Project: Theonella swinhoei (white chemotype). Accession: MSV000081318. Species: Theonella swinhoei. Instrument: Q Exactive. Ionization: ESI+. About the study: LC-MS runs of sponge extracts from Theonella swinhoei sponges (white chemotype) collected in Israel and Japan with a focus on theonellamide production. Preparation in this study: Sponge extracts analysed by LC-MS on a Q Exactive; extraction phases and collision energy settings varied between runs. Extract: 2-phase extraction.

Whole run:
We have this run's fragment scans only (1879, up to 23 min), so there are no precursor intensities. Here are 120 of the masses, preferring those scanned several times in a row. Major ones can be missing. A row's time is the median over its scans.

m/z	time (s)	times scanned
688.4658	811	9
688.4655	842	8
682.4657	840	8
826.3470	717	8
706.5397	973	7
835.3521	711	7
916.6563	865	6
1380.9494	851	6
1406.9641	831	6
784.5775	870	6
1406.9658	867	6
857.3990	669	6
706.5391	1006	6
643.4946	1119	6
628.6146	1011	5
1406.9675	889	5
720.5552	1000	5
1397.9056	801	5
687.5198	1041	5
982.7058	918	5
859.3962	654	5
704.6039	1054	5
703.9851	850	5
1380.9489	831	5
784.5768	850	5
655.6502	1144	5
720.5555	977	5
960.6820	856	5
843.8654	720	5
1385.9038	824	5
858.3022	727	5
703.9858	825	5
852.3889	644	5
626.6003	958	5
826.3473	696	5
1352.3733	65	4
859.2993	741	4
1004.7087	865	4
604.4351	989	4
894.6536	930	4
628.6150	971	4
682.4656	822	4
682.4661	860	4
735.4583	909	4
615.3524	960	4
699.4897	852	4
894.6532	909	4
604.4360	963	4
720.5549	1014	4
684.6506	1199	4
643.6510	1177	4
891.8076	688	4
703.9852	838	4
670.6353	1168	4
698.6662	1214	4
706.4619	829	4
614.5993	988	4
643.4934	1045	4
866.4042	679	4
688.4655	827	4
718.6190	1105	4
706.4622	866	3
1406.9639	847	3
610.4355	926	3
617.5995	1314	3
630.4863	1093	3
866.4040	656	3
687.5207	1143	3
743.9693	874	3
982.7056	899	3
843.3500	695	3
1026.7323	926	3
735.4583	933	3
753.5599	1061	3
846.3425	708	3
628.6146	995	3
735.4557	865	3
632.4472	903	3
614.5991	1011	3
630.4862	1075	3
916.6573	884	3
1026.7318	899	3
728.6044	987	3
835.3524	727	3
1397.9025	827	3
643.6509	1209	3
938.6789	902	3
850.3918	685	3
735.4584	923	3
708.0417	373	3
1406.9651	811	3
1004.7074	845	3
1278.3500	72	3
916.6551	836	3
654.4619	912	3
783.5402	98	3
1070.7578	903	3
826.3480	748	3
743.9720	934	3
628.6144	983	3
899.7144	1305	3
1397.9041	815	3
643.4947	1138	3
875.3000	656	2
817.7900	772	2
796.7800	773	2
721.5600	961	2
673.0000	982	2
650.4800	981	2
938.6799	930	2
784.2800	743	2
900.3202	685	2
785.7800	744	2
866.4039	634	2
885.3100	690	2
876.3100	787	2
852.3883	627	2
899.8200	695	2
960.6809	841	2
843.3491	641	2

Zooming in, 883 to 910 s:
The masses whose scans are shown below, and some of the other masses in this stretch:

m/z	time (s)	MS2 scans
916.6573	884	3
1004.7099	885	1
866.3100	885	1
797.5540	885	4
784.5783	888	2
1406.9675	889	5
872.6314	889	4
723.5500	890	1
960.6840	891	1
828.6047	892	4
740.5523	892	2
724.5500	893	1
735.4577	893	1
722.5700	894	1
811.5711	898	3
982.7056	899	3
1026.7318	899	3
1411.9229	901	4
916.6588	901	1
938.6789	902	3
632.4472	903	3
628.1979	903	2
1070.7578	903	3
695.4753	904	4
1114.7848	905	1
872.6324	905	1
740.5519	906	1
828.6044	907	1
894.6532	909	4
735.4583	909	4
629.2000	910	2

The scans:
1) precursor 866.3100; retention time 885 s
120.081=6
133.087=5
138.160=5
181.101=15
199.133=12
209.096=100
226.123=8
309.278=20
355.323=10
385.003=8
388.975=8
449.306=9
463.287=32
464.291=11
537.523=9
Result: By mass alone: 133.087 C6H13O3+, 120.081 C8H10N+. No formula scored well. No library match.

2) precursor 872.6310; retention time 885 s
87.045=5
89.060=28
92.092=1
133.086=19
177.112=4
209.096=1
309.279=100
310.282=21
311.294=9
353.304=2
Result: C44H90NO15+; most likely C44H86O15 as [M+NH4]+. No structure assigned.
Chance of each structure for C44H86O15 [M+NH4]+: CCCCCCCCC=CCCCCCCCC(=O)OCCOCCOCCOCCOCCOCCOCCOCCOCCOCCOCCOCCOCCO (in silico): 0.20; none of these: 0.80
Peak formulas, by exact mass: 309.279 = C20H37O2+; 177.112 = C8H17O4+; 133.086 = C6H13O3+; 89.060 = C4H9O2+; 87.045 = C4H7O2+

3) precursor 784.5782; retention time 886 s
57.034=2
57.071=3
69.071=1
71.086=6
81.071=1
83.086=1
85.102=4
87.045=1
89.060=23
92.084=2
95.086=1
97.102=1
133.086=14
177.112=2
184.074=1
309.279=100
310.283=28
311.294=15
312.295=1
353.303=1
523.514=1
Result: C40H82NO13+; most likely C40H78O13 as [M+NH4]+. No structure assigned.
Chance of each structure for C40H78O13 [M+NH4]+: CCCCCCCCC=CCCCCCCCC(=O)OCCOCCOCCOCCOCCOCCOCCOCCOCCOCCOCCO (in silico): 0.20; none of these: 0.80
Peak formulas, by exact mass: 309.279 = C20H37O2+; 133.086 = C6H13O3+; 89.060 = C4H9O2+; 71.086 = C5H11+

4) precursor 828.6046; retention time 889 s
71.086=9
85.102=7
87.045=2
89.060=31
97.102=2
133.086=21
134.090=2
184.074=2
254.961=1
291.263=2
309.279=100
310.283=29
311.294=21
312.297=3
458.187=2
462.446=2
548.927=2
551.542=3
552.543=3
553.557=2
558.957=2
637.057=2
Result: C42H86NO14+; most likely C42H82O14 as [M+NH4]+. No structure assigned.
Chance of each structure for C42H82O14 [M+NH4]+: CCCCCCCCC=CCCCCCCCC(=O)OCCOCCOCCOCCOCCOCCOCCOCCOCCOCCOCCOCCO: 0.63; none of these: 0.37
Peak formulas, by exact mass: 309.279 = C20H37O2+; 133.086 = C6H13O3+; 89.060 = C4H9O2+; 85.102 = C6H13+; 71.086 = C5H11+

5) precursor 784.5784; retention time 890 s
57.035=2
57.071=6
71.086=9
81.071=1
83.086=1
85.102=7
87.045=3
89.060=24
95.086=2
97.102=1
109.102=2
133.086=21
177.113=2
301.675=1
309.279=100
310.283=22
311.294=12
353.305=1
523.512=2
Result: C40H82NO13+; most likely C40H78O13 as [M+NH4]+. No structure assigned.
Chance of each structure for C40H78O13 [M+NH4]+: CCCCCCCCC=CCCCCCCCC(=O)OCCOCCOCCOCCOCCOCCOCCOCCOCCOCCOCCO (in silico): 0.20; none of these: 0.80
Peak formulas, by exact mass: 311.294 = C20H39O2+; 309.279 = C20H37O2+; 133.086 = C6H13O3+; 89.060 = C4H9O2+; 85.102 = C6H13+; 71.086 = C5H11+; 57.071 = C4H9+

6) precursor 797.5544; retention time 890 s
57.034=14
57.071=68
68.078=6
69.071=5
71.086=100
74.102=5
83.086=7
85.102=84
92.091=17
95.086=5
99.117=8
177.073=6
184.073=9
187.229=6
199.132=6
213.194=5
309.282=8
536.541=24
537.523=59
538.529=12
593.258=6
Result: Tentatively the lipid PI O-32:0 (C41H81O12P, [M+H]+).
Peak formulas, by exact mass: 99.117 = C7H15+; 95.086 = C7H11+; 85.102 = C6H13+; 83.086 = C6H11+; 71.086 = C5H11+; 57.071 = C4H9+; 57.034 = C3H5O+

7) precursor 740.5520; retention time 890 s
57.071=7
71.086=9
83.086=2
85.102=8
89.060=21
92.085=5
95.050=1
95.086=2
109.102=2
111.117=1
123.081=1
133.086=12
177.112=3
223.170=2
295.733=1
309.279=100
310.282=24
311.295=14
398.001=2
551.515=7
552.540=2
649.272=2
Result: C38H78NO12+; most likely C38H74O12 as [M+NH4]+. No structure assigned. Class: Fatty Acyls.
Chance of each structure for C38H74O12 [M+NH4]+: CCCCCCCCC=CCCCCCCCC(=O)OCCOCCOCCOCCOCCOCCOCCOCCOCCOCCO (in silico): 0.22; none of these: 0.78
Peak formulas, by exact mass: 311.295 = C20H39O2+; 309.279 = C20H37O2+; 133.086 = C6H13O3+; 89.060 = C4H9O2+; 85.102 = C6H13+; 71.086 = C5H11+; 57.071 = C4H9+

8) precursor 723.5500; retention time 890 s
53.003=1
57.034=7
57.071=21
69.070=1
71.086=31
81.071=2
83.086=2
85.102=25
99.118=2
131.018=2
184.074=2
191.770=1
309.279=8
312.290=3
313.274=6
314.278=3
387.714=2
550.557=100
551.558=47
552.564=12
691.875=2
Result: By mass alone: 85.102 C6H13+, 71.086 C5H11+, 57.034 C3H5O+. Tentative formulas, best first: C41H75N2O8+, score 0.16. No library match.

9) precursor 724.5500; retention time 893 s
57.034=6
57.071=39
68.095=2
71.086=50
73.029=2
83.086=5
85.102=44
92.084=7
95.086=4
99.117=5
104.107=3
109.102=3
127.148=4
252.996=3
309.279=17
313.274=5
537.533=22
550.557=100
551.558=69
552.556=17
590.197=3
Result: Tentative formulas, best first: C45H74NO6+, score 0.63. Assuming C45H74NO6+: assigned ions: 551.558 C40H71+, 313.274 C19H37O3+, 309.279 C20H37O2+, 99.117 C7H15+, 85.102 C6H13+, 83.086 C6H11+, 71.086 C5H11+, 57.071 C4H9+, 57.034 C3H5O+. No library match.

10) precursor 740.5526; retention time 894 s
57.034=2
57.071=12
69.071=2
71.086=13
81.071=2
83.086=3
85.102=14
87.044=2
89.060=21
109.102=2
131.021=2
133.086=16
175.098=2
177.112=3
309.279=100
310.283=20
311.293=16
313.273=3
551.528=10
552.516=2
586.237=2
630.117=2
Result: C38H78NO12+; most likely C38H74O12 as [M+NH4]+. No structure assigned.
Chance of each structure for C38H74O12 [M+NH4]+: CCCCCCCCC=CCCCCCCCC(=O)OCCOCCOCCOCCOCCOCCOCCOCCOCCOCCO (in silico): 0.22; none of these: 0.78
Peak formulas, by exact mass: 309.279 = C20H37O2+; 133.086 = C6H13O3+; 89.060 = C4H9O2+; 85.102 = C6H13+; 71.086 = C5H11+; 57.071 = C4H9+

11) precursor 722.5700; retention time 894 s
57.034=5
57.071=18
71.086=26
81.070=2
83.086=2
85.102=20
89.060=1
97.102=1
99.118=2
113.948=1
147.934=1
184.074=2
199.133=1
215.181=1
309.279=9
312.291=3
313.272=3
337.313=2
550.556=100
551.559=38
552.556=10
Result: By mass alone: 85.102 C6H13+, 71.086 C5H11+, 57.034 C3H5O+. No formula scored well. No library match.

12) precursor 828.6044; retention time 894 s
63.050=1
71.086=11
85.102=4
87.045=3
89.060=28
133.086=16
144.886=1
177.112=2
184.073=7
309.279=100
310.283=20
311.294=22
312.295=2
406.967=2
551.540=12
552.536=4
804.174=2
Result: C42H86NO14+; most likely C42H82O14 as [M+NH4]+. No structure assigned.
Chance of each structure for C42H82O14 [M+NH4]+: CCCCCCCCC=CCCCCCCCC(=O)OCCOCCOCCOCCOCCOCCOCCOCCOCCOCCOCCOCCO: 0.63; none of these: 0.37
Peak formulas, by exact mass: 551.540 = C36H71O3+; 311.294 = C20H39O2+; 309.279 = C20H37O2+; 133.086 = C6H13O3+; 89.060 = C4H9O2+; 71.086 = C5H11+

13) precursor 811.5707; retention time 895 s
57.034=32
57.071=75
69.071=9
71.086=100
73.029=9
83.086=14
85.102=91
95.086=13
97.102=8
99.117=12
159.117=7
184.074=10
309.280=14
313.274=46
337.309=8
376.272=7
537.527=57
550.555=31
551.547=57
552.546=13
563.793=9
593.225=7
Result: By mass alone: 99.117 C7H15+, 97.102 C7H13+, 95.086 C7H11+, 85.102 C6H13+, 83.086 C6H11+, 73.029 C3H5O2+, 71.086 C5H11+, 69.071 C5H9+, 57.071 C4H9+, 57.034 C3H5O+. No formula scored well. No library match.

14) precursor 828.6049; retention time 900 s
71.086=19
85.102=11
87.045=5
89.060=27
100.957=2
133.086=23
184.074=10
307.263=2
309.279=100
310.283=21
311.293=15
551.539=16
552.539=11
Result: C42H86NO14+; most likely C42H82O14 as [M+NH4]+. No structure assigned.

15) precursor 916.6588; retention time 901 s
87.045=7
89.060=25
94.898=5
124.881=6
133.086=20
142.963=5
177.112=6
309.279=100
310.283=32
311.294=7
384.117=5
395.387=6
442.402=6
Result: Best ion formula, uncertain: C46H94NO16+.

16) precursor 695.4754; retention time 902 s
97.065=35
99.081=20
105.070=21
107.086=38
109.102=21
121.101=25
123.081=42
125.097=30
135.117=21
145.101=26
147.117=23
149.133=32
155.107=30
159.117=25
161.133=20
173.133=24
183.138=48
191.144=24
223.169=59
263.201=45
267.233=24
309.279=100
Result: By mass alone: 173.133 C13H17+, 161.133 C12H17+, 159.117 C12H15+, 155.107 C9H15O2+, 149.133 C11H17+, 147.117 C11H15+, 145.101 C11H13+, 135.117 C10H15+, 125.097 C8H13O+, 123.081 C8H11O+, 121.101 C9H13+, 109.102 C8H13+, 107.086 C8H11+, 105.070 C8H9+, 99.081 C6H11O+, 97.065 C6H9O+. Tentative formulas, best first: C38H68N2O7P+, score 0.20; C39H67O10+, score 0.11. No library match.

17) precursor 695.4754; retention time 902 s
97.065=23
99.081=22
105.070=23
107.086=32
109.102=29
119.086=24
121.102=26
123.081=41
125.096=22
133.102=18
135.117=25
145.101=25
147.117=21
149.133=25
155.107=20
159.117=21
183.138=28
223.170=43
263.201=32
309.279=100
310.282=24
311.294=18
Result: By mass alone: 159.117 C12H15+, 155.107 C9H15O2+, 149.133 C11H17+, 147.117 C11H15+, 145.101 C11H13+, 135.117 C10H15+, 133.102 C10H13+, 125.096 C8H13O+, 123.081 C8H11O+, 121.102 C9H13+, 119.086 C9H11+, 109.102 C8H13+, 107.086 C8H11+, 105.070 C8H9+, 99.081 C6H11O+, 97.065 C6H9O+. Tentative formulas, best first: C38H68N2O7P+, score 0.16; C39H67O10+, score 0.09. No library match.

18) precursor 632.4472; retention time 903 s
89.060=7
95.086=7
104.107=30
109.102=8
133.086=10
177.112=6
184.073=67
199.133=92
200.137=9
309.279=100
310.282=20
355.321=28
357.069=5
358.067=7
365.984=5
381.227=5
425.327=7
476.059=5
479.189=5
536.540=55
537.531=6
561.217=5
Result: By mass alone: 133.086 C6H13O3+, 109.102 C8H13+, 104.107 C5H14NO+, 95.086 C7H11+, 89.060 C4H9O2+. No formula scored well. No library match.

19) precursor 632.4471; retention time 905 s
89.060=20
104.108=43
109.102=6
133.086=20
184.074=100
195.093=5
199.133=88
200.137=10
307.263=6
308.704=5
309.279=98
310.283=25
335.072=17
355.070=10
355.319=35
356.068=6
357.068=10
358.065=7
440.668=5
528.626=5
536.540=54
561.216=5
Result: By mass alone: 109.102 C8H13+, 104.108 C5H14NO+, 89.060 C4H9O2+. No formula scored well. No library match.

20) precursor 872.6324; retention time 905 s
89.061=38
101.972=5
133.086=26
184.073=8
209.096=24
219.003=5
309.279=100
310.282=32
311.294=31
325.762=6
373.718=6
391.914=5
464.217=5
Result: C44H90NO15+; most likely C44H86O15 as [M+NH4]+. No structure assigned.
Chance of each structure for C44H86O15 [M+NH4]+: CCCCCCCCC=CCCCCCCCC(=O)OCCOCCOCCOCCOCCOCCOCCOCCOCCOCCOCCOCCOCCO (in silico): 0.20; none of these: 0.80
Peak formulas, by exact mass: 309.279 = C20H37O2+; 209.096 = C15H13O+; 133.086 = C6H13O3+; 89.061 = C4H9O2+

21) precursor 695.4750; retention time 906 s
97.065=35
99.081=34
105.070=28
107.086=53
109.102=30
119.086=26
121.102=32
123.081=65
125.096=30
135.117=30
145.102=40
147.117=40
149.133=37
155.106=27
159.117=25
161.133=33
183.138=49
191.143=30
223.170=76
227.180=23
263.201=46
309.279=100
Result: By mass alone: 161.133 C12H17+, 159.117 C12H15+, 149.133 C11H17+, 147.117 C11H15+, 145.102 C11H13+, 135.117 C10H15+, 125.096 C8H13O+, 123.081 C8H11O+, 121.102 C9H13+, 119.086 C9H11+, 109.102 C8H13+, 107.086 C8H11+, 105.070 C8H9+, 99.081 C6H11O+, 97.065 C6H9O+. Tentative formulas, best first: C39H67O10+, score 0.15. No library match.

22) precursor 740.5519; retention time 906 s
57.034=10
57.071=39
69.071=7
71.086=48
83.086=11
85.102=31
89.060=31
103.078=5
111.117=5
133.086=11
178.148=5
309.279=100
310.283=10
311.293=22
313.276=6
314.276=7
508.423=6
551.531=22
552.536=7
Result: Best ion formula, uncertain: C38H78NO12+.
Peak formulas, by exact mass: 508.423 = C27H58NO7+; 313.276 = C19H37O3+; 309.279 = C20H37O2+; 133.086 = C6H13O3+; 111.117 = C8H15+; 89.060 = C4H9O2+; 85.102 = C6H13+; 83.086 = C6H11+; 71.086 = C5H11+; 69.071 = C5H9+; 57.071 = C4H9+; 57.034 = C3H5O+

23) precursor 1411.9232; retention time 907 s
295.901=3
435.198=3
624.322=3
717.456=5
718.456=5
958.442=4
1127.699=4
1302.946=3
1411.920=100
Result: Best ion formula, uncertain: C78H132NaO20+. This scan alone may not settle the call.

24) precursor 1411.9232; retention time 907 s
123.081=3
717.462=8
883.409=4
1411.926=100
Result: Best ion formula, uncertain: C78H132NaO20+. Another ion of the same compound would help confirm this.

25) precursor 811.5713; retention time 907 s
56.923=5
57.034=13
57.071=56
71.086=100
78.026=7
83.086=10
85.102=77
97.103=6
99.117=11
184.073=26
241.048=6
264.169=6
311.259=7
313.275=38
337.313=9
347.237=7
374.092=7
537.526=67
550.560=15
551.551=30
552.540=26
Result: By mass alone: 99.117 C7H15+, 85.102 C6H13+, 83.086 C6H11+, 71.086 C5H11+, 57.034 C3H5O+. No formula scored well. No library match.

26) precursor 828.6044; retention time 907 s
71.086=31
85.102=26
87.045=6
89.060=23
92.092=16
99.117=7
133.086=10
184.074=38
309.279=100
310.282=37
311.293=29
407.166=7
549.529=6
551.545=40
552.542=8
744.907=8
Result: By mass alone: 99.117 C7H15+, 89.060 C4H9O2+, 87.045 C4H7O2+, 85.102 C6H13+, 71.086 C5H11+. No formula scored well. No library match.

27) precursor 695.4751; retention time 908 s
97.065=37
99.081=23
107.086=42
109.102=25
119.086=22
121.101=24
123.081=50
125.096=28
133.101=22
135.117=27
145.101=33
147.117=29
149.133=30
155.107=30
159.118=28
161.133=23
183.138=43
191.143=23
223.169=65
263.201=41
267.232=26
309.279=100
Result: By mass alone: 161.133 C12H17+, 159.118 C12H15+, 155.107 C9H15O2+, 149.133 C11H17+, 147.117 C11H15+, 145.101 C11H13+, 135.117 C10H15+, 133.101 C10H13+, 125.096 C8H13O+, 121.101 C9H13+, 119.086 C9H11+, 109.102 C8H13+, 107.086 C8H11+, 99.081 C6H11O+, 97.065 C6H9O+. Tentative formulas, best first: C38H68N2O7P+, score 0.19; C39H67O10+, score 0.12. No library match.

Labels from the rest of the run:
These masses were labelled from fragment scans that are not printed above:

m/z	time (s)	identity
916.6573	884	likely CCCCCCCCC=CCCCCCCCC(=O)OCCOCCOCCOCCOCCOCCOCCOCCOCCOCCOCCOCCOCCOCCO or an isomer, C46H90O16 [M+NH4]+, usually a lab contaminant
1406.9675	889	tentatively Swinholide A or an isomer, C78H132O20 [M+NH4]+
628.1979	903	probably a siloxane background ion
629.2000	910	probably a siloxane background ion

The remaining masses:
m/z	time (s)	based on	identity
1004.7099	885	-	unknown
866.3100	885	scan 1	unknown
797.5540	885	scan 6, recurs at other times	tentatively PI O-32:0, C41H81O12P [M+H]+ (perhaps background, or a peak's tail)
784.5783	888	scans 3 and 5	probably C40H78O13 [M+NH4]+
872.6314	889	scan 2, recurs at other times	probably C44H86O15 [M+NH4]+ (perhaps background, or a peak's tail)
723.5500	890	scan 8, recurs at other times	unknown (perhaps background, or a peak's tail)
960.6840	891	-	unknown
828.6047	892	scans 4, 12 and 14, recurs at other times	probably C42H82O14 [M+NH4]+ (perhaps background, or a peak's tail)
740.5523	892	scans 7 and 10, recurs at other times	probably C38H74O12 [M+NH4]+ (perhaps background, or a peak's tail)
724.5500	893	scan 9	unknown
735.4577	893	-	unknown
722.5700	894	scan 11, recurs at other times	unknown (perhaps background, or a peak's tail)
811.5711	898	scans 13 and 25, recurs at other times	unknown (perhaps background, or a peak's tail)
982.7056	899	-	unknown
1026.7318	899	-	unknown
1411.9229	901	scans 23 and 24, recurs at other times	tentatively C78H132NaO20+ (perhaps background, or a peak's tail)
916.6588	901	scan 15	tentatively C46H94NO16+
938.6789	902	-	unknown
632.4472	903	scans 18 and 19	unknown
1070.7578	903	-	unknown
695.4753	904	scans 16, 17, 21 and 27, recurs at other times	unknown (perhaps background, or a peak's tail)
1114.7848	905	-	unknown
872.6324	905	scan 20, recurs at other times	probably C44H86O15 [M+NH4]+ (perhaps background, or a peak's tail)
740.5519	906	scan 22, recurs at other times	tentatively C38H78NO12+ (perhaps background, or a peak's tail)
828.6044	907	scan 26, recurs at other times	unknown (perhaps background, or a peak's tail)
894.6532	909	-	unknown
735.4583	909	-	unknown